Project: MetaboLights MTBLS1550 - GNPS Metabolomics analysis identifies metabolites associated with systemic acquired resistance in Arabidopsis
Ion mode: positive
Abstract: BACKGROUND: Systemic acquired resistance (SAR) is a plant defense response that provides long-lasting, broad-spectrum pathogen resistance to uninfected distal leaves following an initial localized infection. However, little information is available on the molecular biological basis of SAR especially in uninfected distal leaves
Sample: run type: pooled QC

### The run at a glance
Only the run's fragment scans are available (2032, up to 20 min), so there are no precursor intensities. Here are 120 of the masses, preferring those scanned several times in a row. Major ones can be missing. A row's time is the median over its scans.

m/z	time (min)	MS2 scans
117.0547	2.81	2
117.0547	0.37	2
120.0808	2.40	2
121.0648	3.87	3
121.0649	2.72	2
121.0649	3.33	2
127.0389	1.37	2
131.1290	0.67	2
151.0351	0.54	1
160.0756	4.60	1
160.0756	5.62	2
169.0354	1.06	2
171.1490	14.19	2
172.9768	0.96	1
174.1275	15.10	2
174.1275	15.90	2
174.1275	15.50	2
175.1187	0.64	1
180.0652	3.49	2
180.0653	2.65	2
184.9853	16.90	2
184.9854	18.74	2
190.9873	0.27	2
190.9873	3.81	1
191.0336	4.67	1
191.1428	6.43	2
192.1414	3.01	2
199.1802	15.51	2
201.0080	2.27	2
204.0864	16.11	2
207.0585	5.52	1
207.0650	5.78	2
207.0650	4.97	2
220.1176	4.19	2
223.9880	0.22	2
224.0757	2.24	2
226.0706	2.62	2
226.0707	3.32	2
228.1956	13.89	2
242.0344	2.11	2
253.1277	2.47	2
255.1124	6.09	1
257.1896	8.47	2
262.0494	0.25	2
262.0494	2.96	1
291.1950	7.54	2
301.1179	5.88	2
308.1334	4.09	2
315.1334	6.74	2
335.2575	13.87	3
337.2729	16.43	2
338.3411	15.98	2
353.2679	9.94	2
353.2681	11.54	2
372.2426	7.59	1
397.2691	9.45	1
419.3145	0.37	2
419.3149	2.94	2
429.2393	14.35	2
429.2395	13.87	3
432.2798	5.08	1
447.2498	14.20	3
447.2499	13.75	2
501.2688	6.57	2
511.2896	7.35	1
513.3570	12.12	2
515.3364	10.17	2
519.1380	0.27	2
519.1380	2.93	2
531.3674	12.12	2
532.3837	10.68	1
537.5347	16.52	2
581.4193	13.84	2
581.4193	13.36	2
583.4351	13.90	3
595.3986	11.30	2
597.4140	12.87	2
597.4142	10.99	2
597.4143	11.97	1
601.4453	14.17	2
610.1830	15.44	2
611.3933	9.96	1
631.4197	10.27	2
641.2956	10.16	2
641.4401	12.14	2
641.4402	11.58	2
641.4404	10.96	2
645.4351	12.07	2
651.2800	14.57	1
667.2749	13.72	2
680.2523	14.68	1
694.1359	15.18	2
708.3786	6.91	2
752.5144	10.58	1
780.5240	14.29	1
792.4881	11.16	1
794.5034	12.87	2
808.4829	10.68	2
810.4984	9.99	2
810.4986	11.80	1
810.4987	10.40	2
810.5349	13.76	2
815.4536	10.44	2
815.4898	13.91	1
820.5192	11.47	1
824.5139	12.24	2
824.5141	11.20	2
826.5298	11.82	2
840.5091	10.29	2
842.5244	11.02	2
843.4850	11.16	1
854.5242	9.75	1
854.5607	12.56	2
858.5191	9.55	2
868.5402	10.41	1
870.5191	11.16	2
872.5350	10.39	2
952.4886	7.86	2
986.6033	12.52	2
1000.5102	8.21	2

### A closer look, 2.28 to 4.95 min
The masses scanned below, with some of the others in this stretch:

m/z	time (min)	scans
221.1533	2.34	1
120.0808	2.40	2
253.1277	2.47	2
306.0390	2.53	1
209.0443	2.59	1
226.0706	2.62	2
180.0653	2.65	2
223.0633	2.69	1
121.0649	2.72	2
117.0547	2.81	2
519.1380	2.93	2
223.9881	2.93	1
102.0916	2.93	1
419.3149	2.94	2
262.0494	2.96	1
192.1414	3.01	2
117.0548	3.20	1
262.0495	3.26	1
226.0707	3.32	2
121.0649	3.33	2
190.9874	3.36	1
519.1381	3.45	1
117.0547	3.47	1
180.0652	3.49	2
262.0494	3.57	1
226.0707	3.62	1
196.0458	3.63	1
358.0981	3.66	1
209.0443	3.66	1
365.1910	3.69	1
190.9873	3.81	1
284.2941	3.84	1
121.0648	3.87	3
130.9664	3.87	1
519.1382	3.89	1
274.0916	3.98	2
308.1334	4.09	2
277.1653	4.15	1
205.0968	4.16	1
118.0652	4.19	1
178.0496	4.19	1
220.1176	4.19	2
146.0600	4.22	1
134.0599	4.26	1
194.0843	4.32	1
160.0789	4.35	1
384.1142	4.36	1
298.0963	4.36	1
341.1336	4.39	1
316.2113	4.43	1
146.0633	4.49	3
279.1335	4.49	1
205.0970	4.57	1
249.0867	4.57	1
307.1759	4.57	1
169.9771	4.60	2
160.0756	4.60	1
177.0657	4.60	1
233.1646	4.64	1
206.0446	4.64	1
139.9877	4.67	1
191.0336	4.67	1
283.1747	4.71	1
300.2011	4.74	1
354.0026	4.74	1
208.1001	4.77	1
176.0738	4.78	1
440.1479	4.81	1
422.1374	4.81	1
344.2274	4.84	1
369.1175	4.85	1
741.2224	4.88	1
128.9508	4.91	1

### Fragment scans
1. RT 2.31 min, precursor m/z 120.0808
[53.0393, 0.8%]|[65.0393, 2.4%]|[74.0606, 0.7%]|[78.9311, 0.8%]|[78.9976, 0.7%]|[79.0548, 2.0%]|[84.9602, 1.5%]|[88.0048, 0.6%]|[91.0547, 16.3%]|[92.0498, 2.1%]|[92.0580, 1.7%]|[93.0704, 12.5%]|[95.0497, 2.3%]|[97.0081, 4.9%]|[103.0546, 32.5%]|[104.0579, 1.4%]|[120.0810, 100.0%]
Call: Ion formula C8H10N+; adduct and structure open. (p = 1.00).
Assigned peaks: 65.0393: C5H5+ loss of C3H5N; 79.0548: C6H7+ loss of C2H3N; 91.0547: C7H7+ loss of CH3N; 92.0498: C6H6N+ loss of C2H4; 93.0704: C7H9+ loss of HCN; 103.0546: C8H7+ loss of NH3; 120.0810: C8H10N+ (precursor)

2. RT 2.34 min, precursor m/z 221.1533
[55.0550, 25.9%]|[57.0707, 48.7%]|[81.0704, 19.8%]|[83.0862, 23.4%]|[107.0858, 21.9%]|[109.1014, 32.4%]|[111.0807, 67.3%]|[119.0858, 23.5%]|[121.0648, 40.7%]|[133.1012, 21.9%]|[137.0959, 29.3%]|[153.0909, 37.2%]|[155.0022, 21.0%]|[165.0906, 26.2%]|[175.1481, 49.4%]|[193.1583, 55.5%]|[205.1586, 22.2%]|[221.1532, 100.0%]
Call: Ion formula C14H21O2+; adduct and structure open. (p = 1.00).
Assigned peaks: 55.0550: C4H7+ loss of C10H14O2; 57.0707: C4H9+ loss of C10H12O2; 81.0704: C6H9+ loss of C8H12O2; 83.0862: C6H11+ loss of C8H10O2; 107.0858: C8H11+ loss of C6H10O2; 109.1014: C8H13+ loss of C6H8O2; 111.0807: C7H11O+ loss of C7H10O; 119.0858: C9H11+ loss of C5H10O2; 121.0648: C8H9O+ loss of C6H12O; 133.1012: C10H13+ loss of C4H8O2; 137.0959: C9H13O+ loss of C5H8O; 153.0909: C9H13O2+ loss of C5H8; 165.0906: C10H13O2+ loss of C4H8; 175.1481: C13H19+ loss of CH2O2; 193.1583: C13H21O+ loss of CO; 221.1532: C14H21O2+ (precursor)

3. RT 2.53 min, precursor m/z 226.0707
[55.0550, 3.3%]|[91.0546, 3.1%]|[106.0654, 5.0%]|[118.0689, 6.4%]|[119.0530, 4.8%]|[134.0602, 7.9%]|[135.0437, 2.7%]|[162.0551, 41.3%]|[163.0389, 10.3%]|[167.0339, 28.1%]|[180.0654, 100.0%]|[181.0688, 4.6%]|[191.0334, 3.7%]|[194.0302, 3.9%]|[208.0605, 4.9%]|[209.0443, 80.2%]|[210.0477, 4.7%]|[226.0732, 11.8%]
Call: Ion formula C10H12NO5+; adduct and structure open. (p = 1.00). Class: Carboxylic acids and derivatives.
Assigned peaks: 106.0654: C7H8N+ loss of C3H4O5; 134.0602: C8H8NO+ loss of C2H4O4; 162.0551: C9H8NO2+ loss of CH2O2 + H2O; 163.0389: C9H7O3+ loss of CH5NO2; 167.0339: C8H7O4+ loss of C2H5NO; 180.0654: C9H10NO3+ loss of CH2O2; 208.0605: C10H10NO4+ loss of H2O; 209.0443: C10H9O5+ loss of NH3; 226.0732: C10H12NO5+ (precursor)

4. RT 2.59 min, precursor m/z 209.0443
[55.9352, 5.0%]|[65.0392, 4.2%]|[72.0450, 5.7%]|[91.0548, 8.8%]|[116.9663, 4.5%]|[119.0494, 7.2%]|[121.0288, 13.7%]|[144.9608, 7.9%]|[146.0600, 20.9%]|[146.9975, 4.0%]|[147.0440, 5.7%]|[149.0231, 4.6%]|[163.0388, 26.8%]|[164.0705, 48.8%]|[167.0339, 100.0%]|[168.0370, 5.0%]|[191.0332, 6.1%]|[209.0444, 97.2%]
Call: Ion formula C10H9O5+; adduct and structure open. (p = 0.91).
Assigned peaks: 65.0392: C5H5+ loss of C5H4O5; 91.0548: C7H7+ loss of C3H2O5; 119.0494: C8H7O+ loss of C2H2O4; 121.0288: C7H5O2+ loss of C3H4O3; 147.0440: C9H7O2+ loss of CH2O3; 149.0231: C8H5O3+ loss of C2H4O2; 163.0388: C9H7O3+ loss of CH2O2; 167.0339: C8H7O4+ loss of C2H2O; 209.0444: C10H9O5+ (precursor)

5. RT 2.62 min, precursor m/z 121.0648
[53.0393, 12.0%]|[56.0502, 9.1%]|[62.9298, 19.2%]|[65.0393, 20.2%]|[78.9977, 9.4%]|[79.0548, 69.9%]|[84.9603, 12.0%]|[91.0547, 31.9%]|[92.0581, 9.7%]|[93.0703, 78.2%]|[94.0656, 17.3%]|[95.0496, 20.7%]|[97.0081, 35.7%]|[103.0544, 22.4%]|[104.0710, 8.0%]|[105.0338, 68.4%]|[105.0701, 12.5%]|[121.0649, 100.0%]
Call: Ion formula C8H9O+; adduct and structure open. (p = 0.99).
Assigned peaks: 53.0393: C4H5+ loss of C4H4O; 65.0393: C5H5+ loss of C3H4O; 79.0548: C6H7+ loss of C2H2O; 91.0547: C7H7+ loss of CH2O; 93.0703: C7H9+ loss of CO; 95.0496: C6H7O+ loss of C2H2; 103.0544: C8H7+ loss of H2O; 105.0338: C7H5O+ loss of CH4; 121.0649: C8H9O+ (precursor)

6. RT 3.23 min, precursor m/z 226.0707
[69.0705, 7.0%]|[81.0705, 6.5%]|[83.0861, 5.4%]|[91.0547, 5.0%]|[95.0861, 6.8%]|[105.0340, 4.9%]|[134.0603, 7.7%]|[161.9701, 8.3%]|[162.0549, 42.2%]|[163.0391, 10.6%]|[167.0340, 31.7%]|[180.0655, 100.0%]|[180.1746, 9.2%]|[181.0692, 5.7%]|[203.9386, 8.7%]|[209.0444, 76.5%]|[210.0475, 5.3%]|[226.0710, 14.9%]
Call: Ion formula C10H12NO5+; adduct and structure open. (p = 1.00). Class: Carboxylic acids and derivatives.
Assigned peaks: 69.0705: C5H9+ loss of C5H3NO5; 81.0705: C6H9+ loss of C4H3NO5; 91.0547: C7H7+ loss of C3H5NO5; 95.0861: C7H11+ loss of C3HNO5; 105.0340: C7H5O+ loss of C3H7NO4; 134.0603: C8H8NO+ loss of C2H4O4; 162.0549: C9H8NO2+ loss of CH2O2 + H2O; 163.0391: C9H7O3+ loss of CH5NO2; 167.0340: C8H7O4+ loss of C2H5NO; 180.0655: C9H10NO3+ loss of CH2O2; 209.0444: C10H9O5+ loss of NH3; 226.0710: C10H12NO5+ (precursor)

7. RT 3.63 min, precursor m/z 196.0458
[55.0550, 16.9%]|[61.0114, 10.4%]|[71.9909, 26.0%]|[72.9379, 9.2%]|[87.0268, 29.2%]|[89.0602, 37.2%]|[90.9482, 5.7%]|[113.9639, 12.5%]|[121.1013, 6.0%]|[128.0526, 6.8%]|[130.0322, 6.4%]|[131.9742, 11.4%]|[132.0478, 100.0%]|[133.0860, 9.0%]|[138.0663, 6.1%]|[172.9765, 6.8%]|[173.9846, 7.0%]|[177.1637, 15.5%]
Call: C6H14NO2S2+; most likely C6H13NO2S2 as [M+H]+. No structure assigned. (p = 0.98).
Assigned peaks: 55.0550: C4H7+ loss of C2H7NO2S2; 61.0114: C2H5S+ loss of C4H9NO2S; 71.9909: C2H2NS+; 87.0268: C4H7S+ loss of C2H7NO2S; 89.0602: C4H9O2+ loss of C2H5NS2; 128.0526: C6H10NS+; 130.0322: C5H8NOS+; 132.0478: C5H10NOS+ loss of CH4OS

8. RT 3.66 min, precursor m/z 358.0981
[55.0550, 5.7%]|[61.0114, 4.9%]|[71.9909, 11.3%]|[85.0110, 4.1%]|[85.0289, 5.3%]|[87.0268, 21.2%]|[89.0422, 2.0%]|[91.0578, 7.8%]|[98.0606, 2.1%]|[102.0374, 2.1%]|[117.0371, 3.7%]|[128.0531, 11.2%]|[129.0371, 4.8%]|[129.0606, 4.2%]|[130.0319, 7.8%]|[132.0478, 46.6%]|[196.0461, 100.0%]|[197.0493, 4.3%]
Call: C12H24NO7S2+; most likely C12H23NO7S2 as [M+H]+. No structure assigned. (p = 1.00). Class: Organooxygen compounds.
Assigned peaks: 55.0550: C4H7+; 61.0114: C2H5S+; 71.9909: C2H2NS+; 85.0110: C4H5S+; 85.0289: C4H5O2+; 87.0268: C4H7S+; 91.0578: C4H11S+; 128.0531: C6H10NS+; 129.0371: C6H9OS+; 130.0319: C5H8NOS+; 132.0478: C5H10NOS+; 196.0461: C6H14NO2S2+ loss of C6H10O5
Ranked candidates for C12H23NO7S2 [M+H]+: CS(=O)CCCCC(=NO)SC1OC(CO)C(O)C(O)C1O, p=0.11; none of these, p=0.89

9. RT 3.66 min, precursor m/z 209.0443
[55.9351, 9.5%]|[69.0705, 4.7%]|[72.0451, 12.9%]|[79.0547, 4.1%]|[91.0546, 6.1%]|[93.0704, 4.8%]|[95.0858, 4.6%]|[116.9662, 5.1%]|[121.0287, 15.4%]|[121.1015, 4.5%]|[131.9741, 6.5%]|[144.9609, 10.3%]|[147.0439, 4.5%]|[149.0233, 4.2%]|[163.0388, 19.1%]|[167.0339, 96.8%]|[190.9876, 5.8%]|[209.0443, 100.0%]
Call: Ion formula C10H9O5+; adduct and structure open. (p = 0.98).
Assigned peaks: 79.0547: C6H7+ loss of C4H2O5; 91.0546: C7H7+ loss of C3H2O5; 93.0704: C7H9+ loss of C3O5; 121.0287: C7H5O2+ loss of C3H4O3; 147.0439: C9H7O2+ loss of CH2O3; 149.0233: C8H5O3+ loss of C2H4O2; 163.0388: C9H7O3+ loss of CH2O2; 167.0339: C8H7O4+ loss of C2H2O; 209.0443: C10H9O5+ (precursor)

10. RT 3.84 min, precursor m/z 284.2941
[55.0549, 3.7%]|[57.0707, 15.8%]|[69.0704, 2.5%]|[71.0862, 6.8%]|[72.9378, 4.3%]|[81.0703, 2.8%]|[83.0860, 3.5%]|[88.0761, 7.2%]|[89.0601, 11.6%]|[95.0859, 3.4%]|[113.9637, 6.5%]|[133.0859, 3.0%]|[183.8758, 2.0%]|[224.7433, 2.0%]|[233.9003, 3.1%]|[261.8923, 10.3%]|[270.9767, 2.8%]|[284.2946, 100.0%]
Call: Ion formula C18H38NO+; adduct and structure open. (p = 0.92).
Assigned peaks: 55.0549: C4H7+; 57.0707: C4H9+; 69.0704: C5H9+; 71.0862: C5H11+; 81.0703: C6H9+; 83.0860: C6H11+; 88.0761: C4H10NO+ loss of C14H28; 95.0859: C7H11+; 284.2946: C18H38NO+ (precursor)

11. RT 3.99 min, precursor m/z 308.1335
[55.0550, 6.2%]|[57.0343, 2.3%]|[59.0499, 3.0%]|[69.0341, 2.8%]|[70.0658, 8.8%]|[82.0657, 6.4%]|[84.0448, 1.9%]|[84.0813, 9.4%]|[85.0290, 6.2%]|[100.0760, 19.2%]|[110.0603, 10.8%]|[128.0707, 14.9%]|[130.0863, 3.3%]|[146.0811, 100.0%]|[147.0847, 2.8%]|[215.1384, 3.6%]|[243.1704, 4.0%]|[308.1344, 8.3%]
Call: Ion formula C12H22NO8+; adduct and structure open. (p = 1.00).
Assigned peaks: 55.0550: C4H7+; 70.0658: C4H8N+; 82.0657: C5H8N+; 84.0813: C5H10N+; 85.0290: C4H5O2+; 100.0760: C5H10NO+; 110.0603: C6H8NO+ loss of C6H14O7; 128.0707: C6H10NO2+ loss of C6H12O6; 146.0811: C6H12NO3+ loss of C6H10O5; 308.1344: C12H22NO8+ (precursor)

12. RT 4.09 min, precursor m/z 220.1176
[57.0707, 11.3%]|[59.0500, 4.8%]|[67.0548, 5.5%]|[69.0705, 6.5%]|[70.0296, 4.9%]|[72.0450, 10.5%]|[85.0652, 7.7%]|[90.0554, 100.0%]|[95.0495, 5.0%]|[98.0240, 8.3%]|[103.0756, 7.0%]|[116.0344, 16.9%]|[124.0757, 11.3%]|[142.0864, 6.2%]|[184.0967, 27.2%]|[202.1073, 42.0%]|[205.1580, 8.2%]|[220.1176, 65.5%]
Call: Neutral formula C9H17NO5 ([M+H]+); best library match pantothenic acid, SMILES OC(C(=O)NCCC(=O)O)C(C)(C)CO. (Organic oxygen compounds / Organooxygen compounds).
Assigned peaks: 57.0707: C4H9+ loss of C5H9NO5; 59.0500: C3H7O+ loss of C6H11NO4; 67.0548: C5H7+ loss of C4H11NO5; 69.0705: C5H9+ loss of C4H9NO5; 70.0296: C3H4NO+ loss of C6H14O4; 72.0450: C3H6NO+ loss of C6H12O4; 85.0652: C5H9O+ loss of C4H9NO4; 90.0554: C3H8NO2+ loss of C6H10O3; 95.0495: C6H7O+; 98.0240: C4H4NO2+; 103.0756: C5H11O2+ loss of C4H7NO3; 116.0344: C4H6NO3+ loss of C5H12O2; 124.0757: C7H10NO+; 142.0864: C7H12NO2+ loss of C2H6O3; 184.0967: C9H14NO3+ loss of 2 H2O; 202.1073: C9H16NO4+ loss of H2O; 220.1176: C9H18NO5+ (precursor)

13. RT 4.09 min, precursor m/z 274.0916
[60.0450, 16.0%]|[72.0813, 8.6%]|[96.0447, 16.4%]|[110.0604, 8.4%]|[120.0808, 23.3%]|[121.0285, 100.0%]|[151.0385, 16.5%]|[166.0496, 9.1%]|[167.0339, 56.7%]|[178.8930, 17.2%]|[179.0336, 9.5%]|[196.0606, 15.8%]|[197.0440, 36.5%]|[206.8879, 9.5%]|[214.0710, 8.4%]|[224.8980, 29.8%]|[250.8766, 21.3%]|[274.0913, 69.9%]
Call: Ion formula C11H16NO7+; adduct and structure open. (p = 1.00).
Assigned peaks: 60.0450: C2H6NO+; 72.0813: C4H10N+; 96.0447: C5H6NO+ loss of C6H10O6; 110.0604: C6H8NO+ loss of C5H8O6; 120.0808: C8H10N+ loss of C3H6O7; 121.0285: C7H5O2+ loss of C4H11NO5; 151.0385: C8H7O3+ loss of C3H9NO4; 166.0496: C8H8NO3+ loss of C3H8O4; 167.0339: C8H7O4+ loss of C3H9NO3; 179.0336: C9H7O4+; 196.0606: C9H10NO4+ loss of C2H6O3; 197.0440: C9H9O5+ loss of C2H7NO2; 214.0710: C9H12NO5+ loss of C2H4O2; 274.0913: C11H16NO7+ (precursor)
Ranked candidates: 5-N-Acetyl-2-deoxy-2,3-didehydro-neuraminic acid, CC(=O)NC1C(O)C=C(C(=O)O)OC1C(O)C(O)CO as [M+H-H2O]+, p=0.27; N-acetylneuraminate, CC(=O)NC1C(O)CC(O)(C(=O)O)OC1C(O)C(O)CO as [M+H-2H2O]+, p=0.26; CC(=O)NC1C2CC(O)(OC1C(O)C(O)CO)C(=O)O2 as [M+H-H2O]+, p=0.07; none of these, p=0.40

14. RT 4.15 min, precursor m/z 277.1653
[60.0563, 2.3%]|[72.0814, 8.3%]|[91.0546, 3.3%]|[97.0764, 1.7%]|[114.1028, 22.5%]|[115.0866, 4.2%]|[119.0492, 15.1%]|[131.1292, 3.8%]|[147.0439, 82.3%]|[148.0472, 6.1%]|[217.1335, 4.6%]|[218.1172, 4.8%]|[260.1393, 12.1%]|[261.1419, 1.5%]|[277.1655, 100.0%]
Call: Putatively Coumaroyl agmatine (C14H20N4O2, [M+H]+): NC(N)=NCCCCNC(=O)C=Cc1ccc(O)cc1. (Phenylpropanoids and polyketides > Cinnamic acids and derivatives).
Assigned peaks: 72.0814: C4H10N+; 91.0546: C7H7+ benzyl/tropylium; 114.1028: C5H12N3+ loss of C9H9NO2; 115.0866: C5H11N2O+ loss of C9H10N2O; 119.0492: C8H7O+ loss of C6H14N4O; 131.1292: C5H15N4+ loss of C9H6O2; 147.0439: C9H7O2+ coumaroyl acylium; 217.1335: C13H17N2O+ loss of CH4N2O; 218.1172: C13H16NO2+ loss of CH5N3; 260.1393: C14H18N3O2+ loss of NH3; 277.1655: C14H21N4O2+ (precursor)

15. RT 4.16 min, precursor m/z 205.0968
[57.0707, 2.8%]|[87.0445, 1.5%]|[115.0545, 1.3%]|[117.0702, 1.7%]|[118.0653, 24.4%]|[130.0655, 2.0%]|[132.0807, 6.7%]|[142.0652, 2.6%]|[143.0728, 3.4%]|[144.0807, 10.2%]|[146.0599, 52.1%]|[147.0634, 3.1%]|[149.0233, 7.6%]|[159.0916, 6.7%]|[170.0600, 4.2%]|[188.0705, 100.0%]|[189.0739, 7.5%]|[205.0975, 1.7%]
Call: Putatively Tryptophan (C11H12N2O2, [M+H]+): NC(Cc1c[nH]c2ccccc12)C(=O)O The isomer O=C(O)CNCc1c[nH]c2ccccc12 fits about as well. Class: Indoles and derivatives.
Assigned peaks: 115.0545: C9H7+ loss of C2H6N2O2; 118.0653: C8H8N+ loss of C3H5NO2; 130.0655: C9H8N+ loss of C2H5NO2; 132.0807: C9H10N+ loss of C2H3NO2; 142.0652: C10H8N+ loss of CH5NO2; 144.0807: C10H10N+ loss of CH3NO2; 146.0599: C9H8NO+ loss of C2H5NO; 159.0916: C10H11N2+ loss of CH2O2; 170.0600: C11H8NO+ loss of H2O + NH3; 188.0705: C11H10NO2+ loss of NH3; 205.0975: C11H13N2O2+ (precursor)

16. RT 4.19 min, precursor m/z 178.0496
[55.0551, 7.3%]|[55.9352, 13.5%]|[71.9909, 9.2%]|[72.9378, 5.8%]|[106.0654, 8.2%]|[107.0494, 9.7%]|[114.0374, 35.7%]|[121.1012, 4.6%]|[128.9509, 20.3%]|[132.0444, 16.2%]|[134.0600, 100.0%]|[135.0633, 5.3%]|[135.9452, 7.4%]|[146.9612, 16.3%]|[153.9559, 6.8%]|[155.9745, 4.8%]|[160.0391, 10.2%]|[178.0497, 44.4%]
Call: C9H8NO3+; most likely C9H7NO3 as [M+H]+. No structure assigned. (p = 1.00). Class: Indoles and derivatives.
Assigned peaks: 106.0654: C7H8N+ loss of C2O3; 107.0494: C7H7O+ loss of C2HNO2; 132.0444: C8H6NO+ loss of CH2O2; 134.0600: C8H8NO+ loss of CO2; 160.0391: C9H6NO2+ loss of H2O; 178.0497: C9H8NO3+ (precursor)

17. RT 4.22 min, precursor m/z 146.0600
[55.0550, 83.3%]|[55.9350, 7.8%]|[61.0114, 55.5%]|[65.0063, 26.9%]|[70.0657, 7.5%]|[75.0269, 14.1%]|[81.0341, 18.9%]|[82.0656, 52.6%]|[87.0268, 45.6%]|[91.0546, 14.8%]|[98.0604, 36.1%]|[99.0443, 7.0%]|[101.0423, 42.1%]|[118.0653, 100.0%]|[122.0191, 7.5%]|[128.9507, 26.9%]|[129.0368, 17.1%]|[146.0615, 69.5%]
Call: Best ion formula, uncertain: C9H8NO+.

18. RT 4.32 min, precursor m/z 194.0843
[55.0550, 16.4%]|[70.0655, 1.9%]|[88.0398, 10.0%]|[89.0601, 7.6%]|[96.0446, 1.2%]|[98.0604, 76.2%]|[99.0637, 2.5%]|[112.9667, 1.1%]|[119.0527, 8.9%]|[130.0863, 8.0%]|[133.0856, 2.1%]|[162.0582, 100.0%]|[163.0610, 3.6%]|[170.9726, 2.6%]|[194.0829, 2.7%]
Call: C7H16NO3S+; most likely C7H15NO3S as [M+H]+. No structure assigned. (p = 0.96).
Assigned peaks: 55.0550: C4H7+ loss of C3H9NO3S; 88.0398: C3H6NO2+ loss of C4H10OS; 89.0601: C4H9O2+ loss of C3H7NOS; 98.0604: C5H8NO+; 119.0527: C5H11OS+ loss of C2H5NO2; 130.0863: C6H12NO2+ loss of CH4OS; 162.0582: C6H12NO2S+ loss of CH4O; 194.0829: C7H16NO3S+ (precursor)
Ranked candidates for C7H15NO3S [M+H]+: COC(=O)NCCCC[S+](C)[O-] (in silico), p=0.15; none of these, p=0.85

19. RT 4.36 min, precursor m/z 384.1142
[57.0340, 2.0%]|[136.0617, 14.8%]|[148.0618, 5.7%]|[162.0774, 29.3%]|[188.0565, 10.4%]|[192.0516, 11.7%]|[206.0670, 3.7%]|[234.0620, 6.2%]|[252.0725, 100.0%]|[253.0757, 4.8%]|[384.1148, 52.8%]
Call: S-N6-succinyladenosine, C14H17N5O8, [M+H]+, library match (level 2). SMILES O=C(O)CC(Nc1ncnc2c1ncn2C1OC(CO)C(O)C1O)C(=O)O. Compound class: Nucleosides, nucleotides, and analogues > Purine nucleosides.
Assigned peaks: 57.0340: C3H5O+; 136.0617: C5H6N5+ protonated adenine; 148.0618: C6H6N5+; 384.1148: C14H18N5O8+ (precursor)

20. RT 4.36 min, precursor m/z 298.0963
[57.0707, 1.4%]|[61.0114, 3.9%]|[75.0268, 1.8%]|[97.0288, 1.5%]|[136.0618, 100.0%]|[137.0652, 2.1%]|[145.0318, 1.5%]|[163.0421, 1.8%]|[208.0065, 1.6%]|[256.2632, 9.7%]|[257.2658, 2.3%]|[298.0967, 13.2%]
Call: Neutral formula C11H15N5O3S ([M+H]+); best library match 5'-methylthioadenosine, SMILES CSCC1OC(n2cnc3c(N)ncnc32)C(O)C1O. (5-deoxyribonucleosides).
Assigned peaks: 61.0114: C2H5S+; 75.0268: C3H7S+; 97.0288: C5H5O2+; 136.0618: C5H6N5+ protonated adenine; 145.0318: C6H9O2S+ loss of C5H7N5O; 163.0421: C6H11O3S+ loss of C5H5N5; 298.0967: C11H16N5O3S+ (precursor)

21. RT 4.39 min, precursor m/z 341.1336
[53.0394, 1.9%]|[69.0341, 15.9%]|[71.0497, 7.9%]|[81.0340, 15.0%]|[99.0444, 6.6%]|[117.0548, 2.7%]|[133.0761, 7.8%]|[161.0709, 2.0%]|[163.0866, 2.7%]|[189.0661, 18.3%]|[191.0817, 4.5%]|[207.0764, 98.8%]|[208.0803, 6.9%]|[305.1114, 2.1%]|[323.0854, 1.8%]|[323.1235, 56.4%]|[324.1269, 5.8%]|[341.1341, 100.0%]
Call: C15H21N2O7+; most likely C15H20N2O7 as [M+H]+. No structure assigned. (p = 0.96).
Assigned peaks: 69.0341: C4H5O+; 71.0497: C4H7O+; 81.0340: C5H5O+; 99.0444: C5H7O2+; 133.0761: C8H9N2+; 189.0661: C10H9N2O2+ loss of C5H12O5; 191.0817: C10H11N2O2+ loss of C5H10O5; 207.0764: C10H11N2O3+ loss of C5H10O4; 323.1235: C15H19N2O6+ loss of H2O; 341.1341: C15H21N2O7+ (precursor)

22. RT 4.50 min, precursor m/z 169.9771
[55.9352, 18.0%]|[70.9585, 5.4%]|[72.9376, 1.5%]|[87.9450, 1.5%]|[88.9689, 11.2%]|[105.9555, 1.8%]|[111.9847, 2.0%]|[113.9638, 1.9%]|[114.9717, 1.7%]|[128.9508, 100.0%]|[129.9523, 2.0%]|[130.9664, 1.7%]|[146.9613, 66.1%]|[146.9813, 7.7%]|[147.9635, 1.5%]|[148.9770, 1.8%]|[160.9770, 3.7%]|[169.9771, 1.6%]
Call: Likely inorganic or metal-containing ion. (p = 0.80)

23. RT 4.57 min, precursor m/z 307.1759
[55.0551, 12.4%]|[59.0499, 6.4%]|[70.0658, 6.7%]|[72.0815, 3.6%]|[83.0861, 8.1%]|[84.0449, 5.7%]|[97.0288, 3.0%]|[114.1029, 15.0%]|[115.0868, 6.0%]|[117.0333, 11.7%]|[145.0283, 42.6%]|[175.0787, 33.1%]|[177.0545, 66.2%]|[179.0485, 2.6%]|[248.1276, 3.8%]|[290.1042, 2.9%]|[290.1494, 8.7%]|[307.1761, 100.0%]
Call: Likely Feruloyl agmatine, COc1cc(C=CC(=O)NCCCCNC(=N)N)ccc1O (C15H22N4O3, [M+H]+). (p = 0.74). Class: Cinnamic acids and derivatives.
Assigned peaks: 55.0551: C4H7+; 59.0499: C3H7O+; 70.0658: C4H8N+; 72.0815: C4H10N+; 83.0861: C6H11+; 84.0449: C4H6NO+; 97.0288: C5H5O2+; 114.1029: C5H12N3+ loss of C10H11NO3; 115.0868: C5H11N2O+ loss of C10H12N2O2; 117.0333: C8H5O+ loss of C7H18N4O2; 145.0283: C9H5O2+ loss of C6H18N4O; 177.0545: C10H9O3+ feruloyl acylium; 307.1761: C15H23N4O3+ (precursor)
Ranked candidates for C15H22N4O3 [M+H]+: Feruloyl agmatine, COc1cc(C=CC(=O)NCCCCNC(=N)N)ccc1O, p=0.74; none of these, p=0.26

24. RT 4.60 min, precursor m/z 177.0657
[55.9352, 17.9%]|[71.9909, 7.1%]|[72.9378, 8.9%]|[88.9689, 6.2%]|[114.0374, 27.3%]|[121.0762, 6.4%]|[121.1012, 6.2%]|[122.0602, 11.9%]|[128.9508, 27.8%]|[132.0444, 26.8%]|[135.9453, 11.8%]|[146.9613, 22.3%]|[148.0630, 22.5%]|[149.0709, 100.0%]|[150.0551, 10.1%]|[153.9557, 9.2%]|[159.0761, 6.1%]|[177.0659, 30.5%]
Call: C9H9N2O2+; most likely C9H8N2O2 as [M+H]+. No structure assigned. (p = 0.82).
Assigned peaks: 121.0762: C7H9N2+ loss of C2O2; 122.0602: C7H8NO+ loss of C2HNO; 132.0444: C8H6NO+ loss of CH3NO; 148.0630: C8H8N2O+•; 149.0709: C8H9N2O+ loss of CO; 150.0551: C8H8NO2+ loss of HCN; 177.0659: C9H9N2O2+ (precursor)
Ranked candidates for C9H8N2O2 [M+H]+: N-(5-hydroxy-1H-indol-3-yl)formamide, O=CNc1c[nH]c2ccc(O)cc12, p=0.38; none of these, p=0.62

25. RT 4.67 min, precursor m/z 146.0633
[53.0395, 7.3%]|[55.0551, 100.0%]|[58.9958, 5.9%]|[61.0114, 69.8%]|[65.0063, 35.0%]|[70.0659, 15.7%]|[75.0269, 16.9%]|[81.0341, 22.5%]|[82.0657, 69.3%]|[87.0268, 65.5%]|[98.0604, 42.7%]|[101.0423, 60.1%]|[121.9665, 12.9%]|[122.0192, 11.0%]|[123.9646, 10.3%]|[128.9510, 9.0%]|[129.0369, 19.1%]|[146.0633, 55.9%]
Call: Tentatively 5-methylsulfinylpentyl nitrile, C[S+]([O-])CCCCC#N (C6H11NOS, [M+H]+). (p = 0.65). Class: Sulfoxides.
Assigned peaks: 53.0395: C4H5+ loss of C2H7NOS; 55.0551: C4H7+ loss of C2H5NOS; 58.9958: C2H3S+ loss of C4H9NO; 61.0114: C2H5S+ loss of C4H7NO; 65.0063: CH5OS+ loss of C5H7N; 70.0659: C4H8N+ loss of C2H4OS; 75.0269: C3H7S+ loss of C3H5NO; 81.0341: C5H5O+; 82.0657: C5H8N+ loss of CH4OS; 87.0268: C4H7S+ loss of C2H5NO; 98.0604: C5H8NO+ loss of CH4S; 101.0423: C5H9S+ loss of CH3NO; 129.0369: C6H9OS+ loss of NH3; 146.0633: C6H12NOS+ (precursor)
Ranked candidates for C6H11NOS [M+H]+: 5-methylsulfinylpentyl nitrile, C[S+]([O-])CCCCC#N, p=0.65; none of these, p=0.35

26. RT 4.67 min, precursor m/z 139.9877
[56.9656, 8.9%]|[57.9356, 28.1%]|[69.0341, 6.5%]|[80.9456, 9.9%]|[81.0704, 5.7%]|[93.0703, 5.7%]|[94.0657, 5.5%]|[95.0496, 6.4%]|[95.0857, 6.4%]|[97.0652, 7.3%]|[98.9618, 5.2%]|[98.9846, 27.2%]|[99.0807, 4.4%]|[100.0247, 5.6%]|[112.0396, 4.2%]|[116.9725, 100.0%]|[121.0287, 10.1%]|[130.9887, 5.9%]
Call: No annotation.

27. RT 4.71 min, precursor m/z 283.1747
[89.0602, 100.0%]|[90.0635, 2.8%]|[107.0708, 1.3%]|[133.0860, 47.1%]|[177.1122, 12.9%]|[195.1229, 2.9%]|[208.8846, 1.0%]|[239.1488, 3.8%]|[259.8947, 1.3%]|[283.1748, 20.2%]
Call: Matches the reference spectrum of Hexaethylene glycol. Formula C12H26O7, ion [M+H]+, structure C(O)COCCOCCOCCOCCOCCO. Belongs to Organic oxygen compounds / Organooxygen compounds.
Assigned peaks: 89.0602: C4H9O2+ loss of C8H18O5; 133.0860: C6H13O3+ loss of C6H14O4; 177.1122: C8H17O4+ loss of C4H10O3; 195.1229: C8H19O5+ loss of C4H8O2; 239.1488: C10H23O6+ loss of C2H4O; 283.1748: C12H27O7+ (precursor)

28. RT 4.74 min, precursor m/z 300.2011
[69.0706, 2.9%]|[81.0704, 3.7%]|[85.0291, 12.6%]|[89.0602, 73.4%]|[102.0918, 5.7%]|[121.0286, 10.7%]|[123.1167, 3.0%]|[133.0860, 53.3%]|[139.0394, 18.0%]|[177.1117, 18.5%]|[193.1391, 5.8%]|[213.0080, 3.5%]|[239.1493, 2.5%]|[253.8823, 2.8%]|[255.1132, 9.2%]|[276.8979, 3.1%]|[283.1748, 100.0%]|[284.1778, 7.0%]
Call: Appears at about the same time as scan 27, and the two masses fit one molecule, C12H26O7, as [M+H]+ there and [M+NH4]+ here. Likely Hexaethylene glycol, OCCOCCOCCOCCOCCOCCO (C12H26O7, [M+NH4]+). (p = 0.90). Class: Organooxygen compounds.
Assigned peaks: 85.0291: C4H5O2+; 89.0602: C4H9O2+; 121.0286: C7H5O2+; 133.0860: C6H13O3+; 139.0394: C7H7O3+; 283.1748: C12H27O7+ loss of NH3
Ranked candidates for C12H26O7 [M+NH4]+: Hexaethylene glycol, OCCOCCOCCOCCOCCOCCO, p=0.90; none of these, p=0.10

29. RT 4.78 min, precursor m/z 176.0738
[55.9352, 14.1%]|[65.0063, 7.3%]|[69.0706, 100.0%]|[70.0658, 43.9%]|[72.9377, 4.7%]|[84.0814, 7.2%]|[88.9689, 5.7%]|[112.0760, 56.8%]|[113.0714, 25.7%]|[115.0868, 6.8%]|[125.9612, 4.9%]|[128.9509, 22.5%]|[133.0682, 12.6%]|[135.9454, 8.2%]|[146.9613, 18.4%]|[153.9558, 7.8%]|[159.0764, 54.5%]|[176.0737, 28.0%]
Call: Best ion formula, uncertain: C7H14NO2S+. (p = 0.53).
Assigned peaks: 65.0063: CH5OS+ loss of C6H9NO; 69.0706: C5H9+ loss of C2H5NO2S; 70.0658: C4H8N+ loss of C3H6O2S; 84.0814: C5H10N+ loss of C2H4O2S; 88.9689: C2HO2S+ loss of C5H13N; 112.0760: C6H10NO+ loss of CH4OS; 133.0682: C6H13OS+ loss of HNCO; 176.0737: C7H14NO2S+ (precursor)
Ranked candidates for C7H13NO2S [M+H]+: C[S+]([O-])CCCCCN=C=O (in silico), p=0.09; (5-imino-5-methoxypent-1-enyl)-methyl-oxidosulfanium, COC(=N)CCC=C[S+](C)[O-], p=0.05; none of these, p=0.86

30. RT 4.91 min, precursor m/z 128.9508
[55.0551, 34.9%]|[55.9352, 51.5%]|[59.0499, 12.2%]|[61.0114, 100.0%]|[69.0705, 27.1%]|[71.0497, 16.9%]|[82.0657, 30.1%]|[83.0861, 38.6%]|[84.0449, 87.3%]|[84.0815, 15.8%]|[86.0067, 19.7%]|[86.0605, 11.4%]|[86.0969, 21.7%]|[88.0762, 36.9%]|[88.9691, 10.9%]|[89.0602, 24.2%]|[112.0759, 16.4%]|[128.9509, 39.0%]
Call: Unknown.

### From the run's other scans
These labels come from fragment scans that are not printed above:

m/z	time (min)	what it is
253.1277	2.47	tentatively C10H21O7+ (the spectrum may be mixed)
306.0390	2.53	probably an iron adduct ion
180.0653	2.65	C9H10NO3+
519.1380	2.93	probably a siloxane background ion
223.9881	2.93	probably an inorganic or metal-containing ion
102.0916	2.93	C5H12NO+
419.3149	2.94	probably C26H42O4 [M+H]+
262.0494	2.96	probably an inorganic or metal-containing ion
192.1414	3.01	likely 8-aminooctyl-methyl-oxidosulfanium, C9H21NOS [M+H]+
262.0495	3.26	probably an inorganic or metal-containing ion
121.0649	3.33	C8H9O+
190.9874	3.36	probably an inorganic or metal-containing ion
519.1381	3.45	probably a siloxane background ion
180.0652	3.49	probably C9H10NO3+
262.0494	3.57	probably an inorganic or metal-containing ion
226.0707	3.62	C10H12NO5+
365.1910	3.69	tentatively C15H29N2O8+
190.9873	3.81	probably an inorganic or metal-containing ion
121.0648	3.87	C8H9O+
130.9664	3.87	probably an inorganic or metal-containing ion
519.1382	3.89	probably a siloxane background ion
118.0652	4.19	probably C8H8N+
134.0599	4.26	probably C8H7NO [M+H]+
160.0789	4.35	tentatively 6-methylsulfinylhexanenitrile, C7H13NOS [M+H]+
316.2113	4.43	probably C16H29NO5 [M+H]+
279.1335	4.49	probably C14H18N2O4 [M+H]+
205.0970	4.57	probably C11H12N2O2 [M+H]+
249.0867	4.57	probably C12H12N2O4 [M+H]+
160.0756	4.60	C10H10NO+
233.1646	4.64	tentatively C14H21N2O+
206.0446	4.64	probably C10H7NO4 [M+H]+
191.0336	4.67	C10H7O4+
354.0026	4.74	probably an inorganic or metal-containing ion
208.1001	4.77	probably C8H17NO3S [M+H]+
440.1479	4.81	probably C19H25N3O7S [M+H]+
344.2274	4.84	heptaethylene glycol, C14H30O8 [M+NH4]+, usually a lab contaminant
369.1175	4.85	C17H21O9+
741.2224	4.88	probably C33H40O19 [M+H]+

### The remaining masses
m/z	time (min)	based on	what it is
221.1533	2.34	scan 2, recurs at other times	C14H21O2+ (perhaps background, or a peak's tail)
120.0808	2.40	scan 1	C8H10N+
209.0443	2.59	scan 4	C10H9O5+
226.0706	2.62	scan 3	C10H12NO5+
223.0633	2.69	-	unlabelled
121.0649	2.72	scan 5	C8H9O+
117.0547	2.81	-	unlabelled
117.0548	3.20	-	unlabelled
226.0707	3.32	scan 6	C10H12NO5+
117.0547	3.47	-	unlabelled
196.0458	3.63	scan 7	probably C6H13NO2S2 [M+H]+
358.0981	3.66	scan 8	probably C12H23NO7S2 [M+H]+
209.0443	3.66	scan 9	C10H9O5+
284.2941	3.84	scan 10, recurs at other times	C18H38NO+ (perhaps background, or a peak's tail)
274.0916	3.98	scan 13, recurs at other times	C11H16NO7+ (perhaps background, or a peak's tail)
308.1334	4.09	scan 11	C12H22NO8+
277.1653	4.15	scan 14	putatively Coumaroyl agmatine, C14H20N4O2 [M+H]+
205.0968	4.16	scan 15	putatively Tryptophan or an isomer, C11H12N2O2 [M+H]+
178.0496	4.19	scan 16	probably C9H7NO3 [M+H]+
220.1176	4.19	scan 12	putatively pantothenic acid, C9H17NO5 [M+H]+
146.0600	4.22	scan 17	tentatively C9H8NO+
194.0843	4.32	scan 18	probably C7H15NO3S [M+H]+
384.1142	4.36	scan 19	putatively S-N6-succinyladenosine, C14H17N5O8 [M+H]+
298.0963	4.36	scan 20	putatively 5'-methylthioadenosine, C11H15N5O3S [M+H]+
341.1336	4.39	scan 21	probably C15H20N2O7 [M+H]+
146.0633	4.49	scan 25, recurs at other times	tentatively 5-methylsulfinylpentyl nitrile, C6H11NOS [M+H]+ (perhaps background, or a peak's tail)
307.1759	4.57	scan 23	likely Feruloyl agmatine, C15H22N4O3 [M+H]+
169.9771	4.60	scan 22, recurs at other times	probably an inorganic or metal-containing ion (perhaps background, or a peak's tail)
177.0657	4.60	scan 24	probably C9H8N2O2 [M+H]+
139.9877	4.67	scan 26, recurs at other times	unlabelled (perhaps background, or a peak's tail)
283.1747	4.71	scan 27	putatively Hexaethylene glycol, C12H26O7 [M+H]+, usually a lab contaminant
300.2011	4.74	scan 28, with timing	probably [M+NH4]+ of the molecule that gives 283.1747 (putatively Hexaethylene glycol), usually a lab contaminant
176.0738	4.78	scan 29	tentatively C7H14NO2S+
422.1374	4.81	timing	probably [M+H-H2O]+ of the molecule that gives 440.1479 (C19H25N3O7S)
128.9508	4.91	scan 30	unlabelled

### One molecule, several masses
- At 4.71 min, 2 masses probably come from one molecule, putatively Hexaethylene glycol (C12H26O7), usually a lab contaminant: 283.1747 [M+H]+ and 300.2011 [M+NH4]+.
- At 4.81 min, 2 masses probably come from one molecule, C19H25N3O7S: 440.1479 [M+H]+ and 422.1374 [M+H-H2O]+.